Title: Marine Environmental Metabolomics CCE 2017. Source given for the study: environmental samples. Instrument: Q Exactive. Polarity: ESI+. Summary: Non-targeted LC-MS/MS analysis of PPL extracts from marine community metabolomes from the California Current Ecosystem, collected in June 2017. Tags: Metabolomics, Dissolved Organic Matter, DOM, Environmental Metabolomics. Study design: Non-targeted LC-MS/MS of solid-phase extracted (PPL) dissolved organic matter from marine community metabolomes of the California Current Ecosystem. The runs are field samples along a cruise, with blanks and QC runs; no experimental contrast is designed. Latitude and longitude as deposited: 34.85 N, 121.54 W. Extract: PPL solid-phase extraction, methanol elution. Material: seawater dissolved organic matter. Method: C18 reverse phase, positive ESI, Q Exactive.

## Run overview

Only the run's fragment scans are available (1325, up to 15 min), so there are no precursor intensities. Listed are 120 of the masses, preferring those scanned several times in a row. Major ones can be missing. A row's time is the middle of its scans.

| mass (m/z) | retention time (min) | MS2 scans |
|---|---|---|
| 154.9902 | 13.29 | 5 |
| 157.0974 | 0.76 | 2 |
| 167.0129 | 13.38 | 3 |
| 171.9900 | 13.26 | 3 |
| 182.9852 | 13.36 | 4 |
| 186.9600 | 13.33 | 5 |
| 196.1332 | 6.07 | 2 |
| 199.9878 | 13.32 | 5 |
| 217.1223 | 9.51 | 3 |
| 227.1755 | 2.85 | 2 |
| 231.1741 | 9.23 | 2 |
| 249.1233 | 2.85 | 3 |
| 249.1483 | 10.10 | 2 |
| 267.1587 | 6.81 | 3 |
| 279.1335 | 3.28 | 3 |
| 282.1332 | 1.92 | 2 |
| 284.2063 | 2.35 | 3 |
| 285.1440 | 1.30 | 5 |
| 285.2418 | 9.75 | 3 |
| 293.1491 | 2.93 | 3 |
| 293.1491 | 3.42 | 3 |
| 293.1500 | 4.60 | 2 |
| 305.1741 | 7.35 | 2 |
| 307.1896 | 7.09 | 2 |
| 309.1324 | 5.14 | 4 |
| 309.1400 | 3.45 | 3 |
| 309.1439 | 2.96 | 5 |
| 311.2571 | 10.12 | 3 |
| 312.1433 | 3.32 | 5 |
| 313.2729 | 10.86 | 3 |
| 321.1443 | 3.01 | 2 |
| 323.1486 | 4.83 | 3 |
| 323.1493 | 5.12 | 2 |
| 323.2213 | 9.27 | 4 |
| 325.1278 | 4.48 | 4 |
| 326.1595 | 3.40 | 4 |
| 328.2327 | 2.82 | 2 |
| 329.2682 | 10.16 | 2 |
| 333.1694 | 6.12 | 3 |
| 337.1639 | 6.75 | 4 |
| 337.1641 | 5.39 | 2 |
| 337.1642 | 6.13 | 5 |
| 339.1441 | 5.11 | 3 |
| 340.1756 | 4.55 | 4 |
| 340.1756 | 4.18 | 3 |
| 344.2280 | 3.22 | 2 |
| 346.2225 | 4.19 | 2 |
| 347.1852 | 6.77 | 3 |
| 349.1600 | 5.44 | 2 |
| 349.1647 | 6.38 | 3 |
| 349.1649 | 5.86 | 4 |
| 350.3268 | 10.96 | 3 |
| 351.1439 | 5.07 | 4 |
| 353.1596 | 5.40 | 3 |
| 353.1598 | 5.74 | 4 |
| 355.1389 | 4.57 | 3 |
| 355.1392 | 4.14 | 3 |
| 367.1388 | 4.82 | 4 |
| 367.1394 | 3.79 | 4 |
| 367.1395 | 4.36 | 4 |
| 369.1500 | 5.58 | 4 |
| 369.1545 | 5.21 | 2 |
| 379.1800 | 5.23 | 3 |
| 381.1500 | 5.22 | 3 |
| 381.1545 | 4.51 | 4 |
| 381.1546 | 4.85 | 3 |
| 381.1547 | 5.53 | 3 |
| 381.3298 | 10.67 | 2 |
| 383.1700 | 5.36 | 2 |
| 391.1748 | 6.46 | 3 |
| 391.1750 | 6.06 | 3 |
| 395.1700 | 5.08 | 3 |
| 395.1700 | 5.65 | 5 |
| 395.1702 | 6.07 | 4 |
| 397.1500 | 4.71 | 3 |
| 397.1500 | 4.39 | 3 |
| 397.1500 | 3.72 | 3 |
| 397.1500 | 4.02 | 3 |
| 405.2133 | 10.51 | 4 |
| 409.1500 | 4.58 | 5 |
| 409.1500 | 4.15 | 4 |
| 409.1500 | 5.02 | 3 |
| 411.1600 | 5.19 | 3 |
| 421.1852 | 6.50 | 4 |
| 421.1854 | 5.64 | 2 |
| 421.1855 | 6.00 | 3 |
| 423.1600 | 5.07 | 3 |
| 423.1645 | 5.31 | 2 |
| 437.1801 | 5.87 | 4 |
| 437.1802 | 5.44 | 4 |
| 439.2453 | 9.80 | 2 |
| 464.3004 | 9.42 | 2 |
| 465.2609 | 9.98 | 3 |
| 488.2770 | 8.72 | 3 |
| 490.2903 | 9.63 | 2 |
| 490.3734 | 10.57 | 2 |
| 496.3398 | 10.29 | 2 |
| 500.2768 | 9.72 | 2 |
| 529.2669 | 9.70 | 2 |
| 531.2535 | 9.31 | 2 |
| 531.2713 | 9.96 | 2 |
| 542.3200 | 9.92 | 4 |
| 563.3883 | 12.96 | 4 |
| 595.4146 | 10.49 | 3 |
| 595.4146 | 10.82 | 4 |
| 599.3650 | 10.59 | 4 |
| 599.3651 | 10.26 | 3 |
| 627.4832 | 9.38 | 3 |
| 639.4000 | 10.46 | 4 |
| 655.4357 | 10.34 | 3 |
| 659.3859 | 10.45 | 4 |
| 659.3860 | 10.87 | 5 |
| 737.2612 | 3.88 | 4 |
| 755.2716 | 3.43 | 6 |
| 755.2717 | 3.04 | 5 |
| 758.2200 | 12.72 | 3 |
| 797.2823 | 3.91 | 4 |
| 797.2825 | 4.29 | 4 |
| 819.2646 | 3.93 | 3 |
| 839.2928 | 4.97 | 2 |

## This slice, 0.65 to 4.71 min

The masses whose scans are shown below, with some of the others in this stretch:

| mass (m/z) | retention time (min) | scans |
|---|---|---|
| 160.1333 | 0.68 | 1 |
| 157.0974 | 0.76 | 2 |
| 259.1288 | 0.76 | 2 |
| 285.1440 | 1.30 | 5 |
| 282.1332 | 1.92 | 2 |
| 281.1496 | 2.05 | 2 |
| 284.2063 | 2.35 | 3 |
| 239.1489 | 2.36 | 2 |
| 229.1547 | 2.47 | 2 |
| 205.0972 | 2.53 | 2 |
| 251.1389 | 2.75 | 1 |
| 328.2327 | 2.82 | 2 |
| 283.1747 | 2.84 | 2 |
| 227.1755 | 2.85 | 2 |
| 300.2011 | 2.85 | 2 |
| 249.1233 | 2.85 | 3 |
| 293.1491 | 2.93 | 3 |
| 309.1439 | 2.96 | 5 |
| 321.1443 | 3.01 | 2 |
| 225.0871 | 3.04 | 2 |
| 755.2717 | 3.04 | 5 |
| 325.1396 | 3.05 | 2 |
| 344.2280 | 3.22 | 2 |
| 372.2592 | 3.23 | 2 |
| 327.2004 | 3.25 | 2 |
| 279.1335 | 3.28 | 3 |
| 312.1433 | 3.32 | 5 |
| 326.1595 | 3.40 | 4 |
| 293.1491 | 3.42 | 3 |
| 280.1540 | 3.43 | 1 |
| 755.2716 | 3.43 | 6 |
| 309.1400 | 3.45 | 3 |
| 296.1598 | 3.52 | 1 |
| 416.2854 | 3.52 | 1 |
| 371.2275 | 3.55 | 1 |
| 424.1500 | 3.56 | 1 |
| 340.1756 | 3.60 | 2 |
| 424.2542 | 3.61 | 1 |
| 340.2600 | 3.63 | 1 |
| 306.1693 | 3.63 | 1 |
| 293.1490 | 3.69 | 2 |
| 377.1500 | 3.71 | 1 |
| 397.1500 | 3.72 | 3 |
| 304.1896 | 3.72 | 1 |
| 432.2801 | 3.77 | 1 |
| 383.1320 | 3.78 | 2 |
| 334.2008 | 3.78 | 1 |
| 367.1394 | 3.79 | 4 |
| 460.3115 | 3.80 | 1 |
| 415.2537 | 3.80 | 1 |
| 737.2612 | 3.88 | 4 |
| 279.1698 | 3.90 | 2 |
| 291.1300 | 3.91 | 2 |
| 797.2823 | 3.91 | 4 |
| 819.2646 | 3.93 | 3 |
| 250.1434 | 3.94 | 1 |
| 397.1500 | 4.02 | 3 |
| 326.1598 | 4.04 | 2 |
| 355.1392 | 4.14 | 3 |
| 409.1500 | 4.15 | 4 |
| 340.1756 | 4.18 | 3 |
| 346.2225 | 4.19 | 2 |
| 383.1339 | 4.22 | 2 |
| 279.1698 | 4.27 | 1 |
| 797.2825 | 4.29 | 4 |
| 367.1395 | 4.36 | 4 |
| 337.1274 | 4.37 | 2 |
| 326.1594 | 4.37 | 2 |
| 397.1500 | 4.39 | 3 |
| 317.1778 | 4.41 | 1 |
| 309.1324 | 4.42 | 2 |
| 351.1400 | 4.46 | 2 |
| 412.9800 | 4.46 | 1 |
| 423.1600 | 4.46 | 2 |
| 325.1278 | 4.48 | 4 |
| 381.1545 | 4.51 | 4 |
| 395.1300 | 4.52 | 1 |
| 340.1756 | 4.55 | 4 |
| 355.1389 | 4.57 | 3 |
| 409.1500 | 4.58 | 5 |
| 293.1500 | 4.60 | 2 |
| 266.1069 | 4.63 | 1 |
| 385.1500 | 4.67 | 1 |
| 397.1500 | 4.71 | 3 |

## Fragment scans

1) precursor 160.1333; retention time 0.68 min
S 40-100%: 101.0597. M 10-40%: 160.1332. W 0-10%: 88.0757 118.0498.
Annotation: The ion is C8H18NO2+. Confidence 1.00.

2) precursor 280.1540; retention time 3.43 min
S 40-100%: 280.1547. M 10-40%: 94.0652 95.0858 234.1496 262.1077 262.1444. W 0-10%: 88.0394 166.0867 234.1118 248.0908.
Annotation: Tentative composition C15H22NO4+. A better scan would help confirm this. Confidence 0.76.

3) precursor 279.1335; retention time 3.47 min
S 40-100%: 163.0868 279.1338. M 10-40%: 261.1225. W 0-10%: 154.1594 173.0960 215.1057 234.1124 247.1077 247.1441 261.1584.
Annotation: Tentative composition C14H19N2O4+. Confidence 0.89.

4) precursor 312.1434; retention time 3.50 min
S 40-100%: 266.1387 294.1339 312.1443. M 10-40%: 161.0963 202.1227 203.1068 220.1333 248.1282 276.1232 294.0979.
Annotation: Likely formula C15H21NO6 ([M+H]+, ion C15H22NO6+). Confidence 0.98.
Structure candidates for C15H21NO6 [M+H]+, most likely first: 0.11 Domoic acid, CC(=CC=CC(C)C(=O)O)C1CNC(C(=O)O)C1CC(=O)O; 0.89 something else

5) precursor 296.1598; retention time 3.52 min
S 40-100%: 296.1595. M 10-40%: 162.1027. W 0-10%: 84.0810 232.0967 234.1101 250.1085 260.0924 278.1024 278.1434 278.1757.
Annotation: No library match. Tentative formulas, best first: C14H22N3O4+, score 0.13. Low-mass fragments fit 162.1027 C9H12N3+.

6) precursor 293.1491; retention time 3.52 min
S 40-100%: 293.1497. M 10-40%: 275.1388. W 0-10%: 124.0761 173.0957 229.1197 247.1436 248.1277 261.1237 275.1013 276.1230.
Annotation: Likely formula C15H20N2O4 ([M+H]+, ion C15H21N2O4+). Confidence 0.75.
Structure candidates for C15H20N2O4 [M+H]+, most likely first: 0.06 Bripiodionen, CC(C)C1OC(=C2C(=O)C(CC(N)=O)N=C2O)C=CC1C; 0.05 Epiderstatin, CC1CC(C)C(O)=NC1=CC(=O)CC1CC(=O)N=C(O)C1; 0.89 something else

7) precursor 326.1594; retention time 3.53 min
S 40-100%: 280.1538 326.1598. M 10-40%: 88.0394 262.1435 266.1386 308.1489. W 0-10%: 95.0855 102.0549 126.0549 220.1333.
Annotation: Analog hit: 3-Pyrrolidineacetic acid, 2-carboxy-4-[(1Z,3E,5R)-5-carboxy-1-methyl-1,3-hexadien-1-yl]-, (2S,3S,4S)- | CC(=CC=CC(C)C(=O)O)C1CNC(C(=O)O)C1CC(=O)O | [M+H]+ | delta +14.0157 | +CH2. That gives C16H23NO6 ([M+H]+). The formula is firmer than the structure.

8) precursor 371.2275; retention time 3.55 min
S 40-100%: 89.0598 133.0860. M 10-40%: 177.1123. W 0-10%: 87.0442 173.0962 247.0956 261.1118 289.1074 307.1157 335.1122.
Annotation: [M+H]+ of C16H34O9, probably Octaethylene glycol, OCCOCCOCCOCCOCCOCCOCCOCCO. Confidence 0.89. Class: Organooxygen compounds.
Structure candidates for C16H34O9 [M+H]+, most likely first: 0.89 Octaethylene glycol, OCCOCCOCCOCCOCCOCCOCCOCCO; 0.11 something else

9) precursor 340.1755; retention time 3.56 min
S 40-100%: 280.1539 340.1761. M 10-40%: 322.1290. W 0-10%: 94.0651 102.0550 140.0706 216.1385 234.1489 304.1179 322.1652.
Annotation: Tentative composition C17H26NO6+. Confidence 0.65.

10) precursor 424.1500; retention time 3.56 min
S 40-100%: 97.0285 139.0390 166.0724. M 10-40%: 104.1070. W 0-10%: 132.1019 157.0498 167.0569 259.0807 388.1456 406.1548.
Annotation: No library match. No confident formula. Low-mass fragments fit 166.0724 C6H8N5O+, 157.0498 C7H9O4+, 139.0390 C7H7O3+, 104.1070 C5H14NO+, 97.0285 C5H5O2+. Possible markers: 104.1070 (choline).

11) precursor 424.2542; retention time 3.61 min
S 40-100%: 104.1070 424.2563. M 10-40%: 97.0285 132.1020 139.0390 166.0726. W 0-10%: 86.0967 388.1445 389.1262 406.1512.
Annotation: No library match. Tentative formulas, best first: C19H38NO9+, score 0.52. Low-mass fragments fit 139.0390 C7H7O3+, 132.1020 C6H14NO2+, 104.1070 C5H14NO+, 97.0285 C5H5O2+. Possible markers: 104.1070 (choline).

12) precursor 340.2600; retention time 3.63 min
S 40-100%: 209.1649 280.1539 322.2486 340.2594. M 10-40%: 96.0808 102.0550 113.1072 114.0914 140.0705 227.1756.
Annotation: Likely formula C18H33N3O3 ([M+H]+, ion C18H34N3O3+). Confidence 0.77.
Structure candidates for C18H33N3O3 [M+H]+, most likely first: 0.22 O=C1CCCCCNC(=O)CCCCCNC(=O)CCCCCN1; 0.78 something else

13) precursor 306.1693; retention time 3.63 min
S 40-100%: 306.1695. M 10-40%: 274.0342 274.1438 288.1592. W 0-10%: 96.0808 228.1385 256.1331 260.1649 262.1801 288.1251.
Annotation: Likely formula C17H23NO4 ([M+H]+, ion C17H24NO4+). Confidence 0.86.

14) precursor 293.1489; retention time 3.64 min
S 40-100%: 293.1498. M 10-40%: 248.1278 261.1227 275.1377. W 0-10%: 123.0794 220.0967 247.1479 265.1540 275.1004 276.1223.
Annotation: Likely formula C15H20N2O4 ([M+H]+, ion C15H21N2O4+). Confidence 0.74.
Structure candidates for C15H20N2O4 [M+H]+, most likely first: 0.06 Bripiodionen, CC(C)C1OC(=C2C(=O)C(CC(N)=O)N=C2O)C=CC1C; 0.05 Epiderstatin, CC1CC(C)C(O)=NC1=CC(=O)CC1CC(=O)N=C(O)C1; 0.89 something else

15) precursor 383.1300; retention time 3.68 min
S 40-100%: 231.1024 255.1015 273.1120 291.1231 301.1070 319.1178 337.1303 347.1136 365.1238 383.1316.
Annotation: Reads as calcium adduct ion (CaC18H28O4Cl+). Confidence 0.62.

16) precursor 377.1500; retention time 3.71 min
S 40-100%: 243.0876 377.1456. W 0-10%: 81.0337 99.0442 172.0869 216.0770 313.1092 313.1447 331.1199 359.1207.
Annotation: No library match. No confident formula. Low-mass fragments fit 172.0869 C10H10N3+, 99.0442 C5H7O2+.

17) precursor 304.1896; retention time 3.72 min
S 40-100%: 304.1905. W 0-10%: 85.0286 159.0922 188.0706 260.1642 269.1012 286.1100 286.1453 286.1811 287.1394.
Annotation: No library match. No confident formula. Low-mass fragments fit 85.0286 C4H5O2+.

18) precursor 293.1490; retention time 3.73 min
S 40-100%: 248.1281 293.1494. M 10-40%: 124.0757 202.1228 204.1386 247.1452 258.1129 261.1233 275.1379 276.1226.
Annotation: The ion is C15H21N2O4+. Confidence 0.99.

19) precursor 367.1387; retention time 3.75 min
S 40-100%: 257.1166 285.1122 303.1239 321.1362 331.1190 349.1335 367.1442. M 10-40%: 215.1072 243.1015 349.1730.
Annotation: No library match. No confident formula. Neutral losses: 2 H2O to 331.1190, CH2O2 + H2O to 303.1239.

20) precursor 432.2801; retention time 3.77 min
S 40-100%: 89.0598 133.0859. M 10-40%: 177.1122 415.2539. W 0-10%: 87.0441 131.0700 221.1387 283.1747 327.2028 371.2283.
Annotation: [M+NH4]+ of C18H38O10, probably Nonaethylene glycol, OCCOCCOCCOCCOCCOCCOCCOCCOCCO. Confidence 0.88. Class: Organooxygen compounds.
Structure candidates for C18H38O10 [M+NH4]+, most likely first: 0.88 Nonaethylene glycol, OCCOCCOCCOCCOCCOCCOCCOCCOCCO; 0.12 something else

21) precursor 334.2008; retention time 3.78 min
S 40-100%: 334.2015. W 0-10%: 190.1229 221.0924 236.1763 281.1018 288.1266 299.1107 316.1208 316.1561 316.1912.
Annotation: Likely formula C19H27NO4 ([M+H]+, ion C19H28NO4+).

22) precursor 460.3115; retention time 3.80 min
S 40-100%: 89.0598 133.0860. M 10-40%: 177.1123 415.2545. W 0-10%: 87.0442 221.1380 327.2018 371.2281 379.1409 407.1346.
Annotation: [M+NH4]+ of C20H42O10; best candidate, uncertain: PEG-10EO, CCOCCOCCOCCOCCOCCOCCOCCOCCOCCO. Confidence 0.54. Class: Organooxygen compounds.
Structure candidates for C20H42O10 [M+NH4]+, most likely first: 0.54 PEG-10EO, CCOCCOCCOCCOCCOCCOCCOCCOCCOCCO; 0.46 something else

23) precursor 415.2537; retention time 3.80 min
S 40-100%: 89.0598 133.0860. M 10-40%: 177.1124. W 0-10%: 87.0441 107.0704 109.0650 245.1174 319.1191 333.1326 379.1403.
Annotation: Appears at about the same time as scan 20, and together they fit one molecule, C18H38O10, as [M+NH4]+ there and [M+H]+ here. [M+H]+ of C18H38O10, probably Nonaethylene glycol, OCCOCCOCCOCCOCCOCCOCCOCCOCCO. Confidence 0.90. Class: Organooxygen compounds.
Structure candidates for C18H38O10 [M+H]+, most likely first: 0.90 Nonaethylene glycol, OCCOCCOCCOCCOCCOCCOCCOCCOCCO; 0.10 something else

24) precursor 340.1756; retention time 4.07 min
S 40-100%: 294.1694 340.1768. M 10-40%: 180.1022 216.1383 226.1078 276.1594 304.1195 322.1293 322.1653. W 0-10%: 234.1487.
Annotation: Likely formula C17H25NO6 ([M+H]+, ion C17H26NO6+). Confidence 0.82.

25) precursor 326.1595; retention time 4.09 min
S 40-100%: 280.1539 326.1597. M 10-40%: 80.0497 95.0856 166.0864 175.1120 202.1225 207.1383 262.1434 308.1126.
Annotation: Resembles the [M+H]+ spectrum of 3-Pyrrolidineacetic acid, 2-carboxy-4-[(1Z,3E,5R)-5-carboxy-1-methyl-1,3-hexadien-1-yl]-, (2S,3S,4S)- (CC(=CC=CC(C)C(=O)O)C1CNC(C(=O)O)C1CC(=O)O, m/z 312.1442); the precursor differs by +CH2. Ion C16H24NO6+, neutral C16H23NO6. Suggests one more CH2 (methylated form or homolog). The formula is firmer than the structure.

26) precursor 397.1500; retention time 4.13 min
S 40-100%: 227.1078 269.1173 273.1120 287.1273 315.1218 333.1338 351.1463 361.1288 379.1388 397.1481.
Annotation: Likely formula C19H24O9 ([M+H]+, ion C19H25O9+). Confidence 0.95.

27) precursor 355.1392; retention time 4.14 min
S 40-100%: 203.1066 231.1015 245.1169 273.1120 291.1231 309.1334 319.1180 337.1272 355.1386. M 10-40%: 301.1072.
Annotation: Likely formula C17H22O8 ([M+H]+, ion C17H23O8+). Confidence 0.95.

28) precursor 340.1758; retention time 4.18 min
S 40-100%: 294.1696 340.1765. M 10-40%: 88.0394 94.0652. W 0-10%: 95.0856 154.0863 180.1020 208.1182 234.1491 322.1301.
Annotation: Likely formula C17H25NO6 ([M+H]+, ion C17H26NO6+). Confidence 0.84. Class: Carboxylic acids and derivatives.

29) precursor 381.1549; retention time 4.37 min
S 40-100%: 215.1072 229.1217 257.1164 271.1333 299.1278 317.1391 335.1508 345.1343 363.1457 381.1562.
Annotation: Likely formula C19H24O8 ([M+H]+, ion C19H25O8+). Confidence 0.96.

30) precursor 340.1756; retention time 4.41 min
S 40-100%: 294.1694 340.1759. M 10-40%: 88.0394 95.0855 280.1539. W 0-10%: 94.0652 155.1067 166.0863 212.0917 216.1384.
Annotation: Likely formula C17H25NO6 ([M+H]+, ion C17H26NO6+). Confidence 0.93. Class: Carboxylic acids and derivatives.

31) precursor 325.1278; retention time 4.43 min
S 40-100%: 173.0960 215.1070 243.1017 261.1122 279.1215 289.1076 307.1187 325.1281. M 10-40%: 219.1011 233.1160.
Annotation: Likely formula C16H20O7 ([M+H]+, ion C16H21O7+). Confidence 0.85.

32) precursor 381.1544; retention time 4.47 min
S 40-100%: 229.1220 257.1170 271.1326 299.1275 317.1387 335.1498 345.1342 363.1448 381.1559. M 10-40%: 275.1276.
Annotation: Likely formula C19H24O8 ([M+H]+, ion C19H25O8+). Confidence 0.94.

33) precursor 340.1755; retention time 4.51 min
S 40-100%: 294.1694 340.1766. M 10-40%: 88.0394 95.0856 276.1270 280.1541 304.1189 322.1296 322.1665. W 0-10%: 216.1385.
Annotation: Likely formula C17H25NO6 ([M+H]+, ion C17H26NO6+). Confidence 0.84.

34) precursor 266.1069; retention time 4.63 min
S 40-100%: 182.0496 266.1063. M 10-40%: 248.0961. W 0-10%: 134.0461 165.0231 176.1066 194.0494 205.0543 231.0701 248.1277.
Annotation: [M+H]+ of C11H15N5OS, probably CSc1nc(NCC=C(C)CO)c2[nH]cnc2n1. Confidence 0.80. Class: Imidazopyrimidines.
Structure candidates for C11H15N5OS [M+H]+, most likely first: 0.80 CSc1nc(NCC=C(C)CO)c2[nH]cnc2n1; 0.20 something else

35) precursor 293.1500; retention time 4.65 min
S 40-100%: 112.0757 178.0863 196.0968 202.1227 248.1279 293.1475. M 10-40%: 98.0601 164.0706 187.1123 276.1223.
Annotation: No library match. Tentative formulas, best first: C15H21N2O4+, score 0.83. If right, neutral C15H20N2O4, [M+H]+. Neutral losses: CH3NO to 248.1279. Low-mass fragments fit 112.0757 C6H10NO+, 98.0601 C5H8NO+.

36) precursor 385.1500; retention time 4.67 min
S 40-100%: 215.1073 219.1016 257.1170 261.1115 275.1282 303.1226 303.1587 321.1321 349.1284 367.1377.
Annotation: Likely formula C18H24O9 ([M+H]+, ion C18H25O9+). Confidence 0.81.

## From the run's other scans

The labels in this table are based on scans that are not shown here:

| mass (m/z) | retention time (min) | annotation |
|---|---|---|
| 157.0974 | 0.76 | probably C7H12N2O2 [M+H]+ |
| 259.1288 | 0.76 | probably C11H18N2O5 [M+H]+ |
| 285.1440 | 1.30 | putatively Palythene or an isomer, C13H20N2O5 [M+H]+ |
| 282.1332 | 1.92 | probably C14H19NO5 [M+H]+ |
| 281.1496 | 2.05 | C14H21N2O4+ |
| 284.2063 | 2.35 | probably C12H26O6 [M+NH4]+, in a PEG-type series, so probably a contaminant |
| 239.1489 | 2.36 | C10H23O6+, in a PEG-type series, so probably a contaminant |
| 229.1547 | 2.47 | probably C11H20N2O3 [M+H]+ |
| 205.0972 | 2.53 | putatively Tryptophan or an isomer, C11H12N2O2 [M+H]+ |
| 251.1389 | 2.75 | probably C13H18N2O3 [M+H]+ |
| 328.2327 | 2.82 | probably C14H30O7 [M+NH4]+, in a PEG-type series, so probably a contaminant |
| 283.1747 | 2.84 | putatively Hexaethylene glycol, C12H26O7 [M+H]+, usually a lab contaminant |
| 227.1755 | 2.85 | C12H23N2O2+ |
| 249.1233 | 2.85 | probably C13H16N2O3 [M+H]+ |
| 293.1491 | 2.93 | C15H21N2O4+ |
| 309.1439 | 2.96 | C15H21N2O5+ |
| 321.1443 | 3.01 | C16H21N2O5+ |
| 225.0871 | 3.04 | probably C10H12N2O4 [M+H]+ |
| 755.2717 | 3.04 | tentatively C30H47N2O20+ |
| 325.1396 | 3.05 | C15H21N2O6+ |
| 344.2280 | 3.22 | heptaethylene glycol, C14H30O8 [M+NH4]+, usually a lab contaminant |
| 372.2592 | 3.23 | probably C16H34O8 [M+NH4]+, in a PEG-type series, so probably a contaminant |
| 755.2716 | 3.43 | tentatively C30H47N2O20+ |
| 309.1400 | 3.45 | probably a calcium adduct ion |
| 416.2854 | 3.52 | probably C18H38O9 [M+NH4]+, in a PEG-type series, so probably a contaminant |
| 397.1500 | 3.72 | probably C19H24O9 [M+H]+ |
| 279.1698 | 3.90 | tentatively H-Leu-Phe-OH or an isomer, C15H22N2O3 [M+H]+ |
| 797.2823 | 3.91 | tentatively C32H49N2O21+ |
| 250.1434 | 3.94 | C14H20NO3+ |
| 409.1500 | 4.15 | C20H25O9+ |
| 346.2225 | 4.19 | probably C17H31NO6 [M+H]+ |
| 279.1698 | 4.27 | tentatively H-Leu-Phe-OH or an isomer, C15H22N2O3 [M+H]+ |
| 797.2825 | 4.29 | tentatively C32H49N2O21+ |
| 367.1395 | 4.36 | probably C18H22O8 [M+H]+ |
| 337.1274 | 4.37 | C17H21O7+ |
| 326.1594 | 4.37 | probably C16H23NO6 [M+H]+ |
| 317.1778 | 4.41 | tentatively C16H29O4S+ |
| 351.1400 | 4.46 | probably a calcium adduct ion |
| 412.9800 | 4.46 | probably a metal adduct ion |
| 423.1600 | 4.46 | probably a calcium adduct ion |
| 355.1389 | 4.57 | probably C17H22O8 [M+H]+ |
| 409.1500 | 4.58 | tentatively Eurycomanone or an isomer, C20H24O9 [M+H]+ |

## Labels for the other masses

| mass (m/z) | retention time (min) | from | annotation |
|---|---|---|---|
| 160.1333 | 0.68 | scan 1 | C8H18NO2+ |
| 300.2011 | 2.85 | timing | probably [M+NH4]+ of the molecule that gives 283.1747 (putatively Hexaethylene glycol), usually a lab contaminant |
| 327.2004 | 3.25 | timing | probably [M+H]+ of the molecule that gives 344.2280 (heptaethylene glycol), usually a lab contaminant |
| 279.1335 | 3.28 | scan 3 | tentatively C14H19N2O4+ |
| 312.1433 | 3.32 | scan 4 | probably C15H21NO6 [M+H]+ |
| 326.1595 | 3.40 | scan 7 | probably C16H23NO6 [M+H]+ |
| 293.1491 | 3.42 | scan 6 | probably C15H20N2O4 [M+H]+ |
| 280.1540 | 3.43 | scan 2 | tentatively C15H22NO4+ |
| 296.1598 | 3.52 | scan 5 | unlabelled |
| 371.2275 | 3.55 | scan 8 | likely Octaethylene glycol, C16H34O9 [M+H]+, usually a lab contaminant |
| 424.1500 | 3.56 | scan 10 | unlabelled |
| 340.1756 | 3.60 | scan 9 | tentatively C17H26NO6+ |
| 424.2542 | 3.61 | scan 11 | unlabelled |
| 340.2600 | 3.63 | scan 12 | probably C18H33N3O3 [M+H]+ |
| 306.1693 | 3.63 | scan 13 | probably C17H23NO4 [M+H]+ |
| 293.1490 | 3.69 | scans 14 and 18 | probably C15H20N2O4 [M+H]+ |
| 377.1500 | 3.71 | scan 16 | unlabelled |
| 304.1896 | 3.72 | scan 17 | unlabelled |
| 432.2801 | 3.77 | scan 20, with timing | probably [M+NH4]+ of the molecule that gives 415.2537 (likely Nonaethylene glycol), usually a lab contaminant |
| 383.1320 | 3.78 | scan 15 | probably a calcium adduct ion |
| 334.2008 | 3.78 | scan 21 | probably C19H27NO4 [M+H]+ |
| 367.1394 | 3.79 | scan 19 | unlabelled |
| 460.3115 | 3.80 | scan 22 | tentatively PEG-10EO, C20H42O10 [M+NH4]+, usually a lab contaminant |
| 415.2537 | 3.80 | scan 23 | likely Nonaethylene glycol, C18H38O10 [M+H]+, usually a lab contaminant |
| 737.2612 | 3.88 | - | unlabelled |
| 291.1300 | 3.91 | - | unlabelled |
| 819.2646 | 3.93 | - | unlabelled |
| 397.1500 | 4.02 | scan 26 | probably C19H24O9 [M+H]+ |
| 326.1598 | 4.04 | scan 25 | probably C16H23NO6 [M+H]+ |
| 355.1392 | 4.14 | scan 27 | probably C17H22O8 [M+H]+ |
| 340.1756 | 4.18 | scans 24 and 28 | probably C17H25NO6 [M+H]+ |
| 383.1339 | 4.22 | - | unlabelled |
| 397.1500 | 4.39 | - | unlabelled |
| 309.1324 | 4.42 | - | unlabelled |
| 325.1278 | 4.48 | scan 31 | probably C16H20O7 [M+H]+ |
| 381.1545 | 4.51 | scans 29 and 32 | probably C19H24O8 [M+H]+ |
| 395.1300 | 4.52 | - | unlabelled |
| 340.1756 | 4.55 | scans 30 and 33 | probably C17H25NO6 [M+H]+ |
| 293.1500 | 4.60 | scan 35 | unlabelled |
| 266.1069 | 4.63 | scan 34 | likely CSc1nc(NCC=C(C)CO)c2[nH]cnc2n1, C11H15N5OS [M+H]+ |
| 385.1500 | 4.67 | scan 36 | probably C18H24O9 [M+H]+ |
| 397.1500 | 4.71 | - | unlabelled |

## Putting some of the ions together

- At 2.84 min, 2 masses probably come from one molecule, putatively Hexaethylene glycol (C12H26O7), usually a lab contaminant: 283.1747 [M+H]+ and 300.2011 [M+NH4]+.
- At 3.22 min, 2 masses probably come from one molecule, heptaethylene glycol (C14H30O8), usually a lab contaminant: 344.2280 [M+NH4]+ and 327.2004 [M+H]+.
- At 3.80 min, 2 masses probably come from one molecule, likely Nonaethylene glycol (C18H38O10), usually a lab contaminant: 415.2537 [M+H]+ and 432.2801 [M+NH4]+.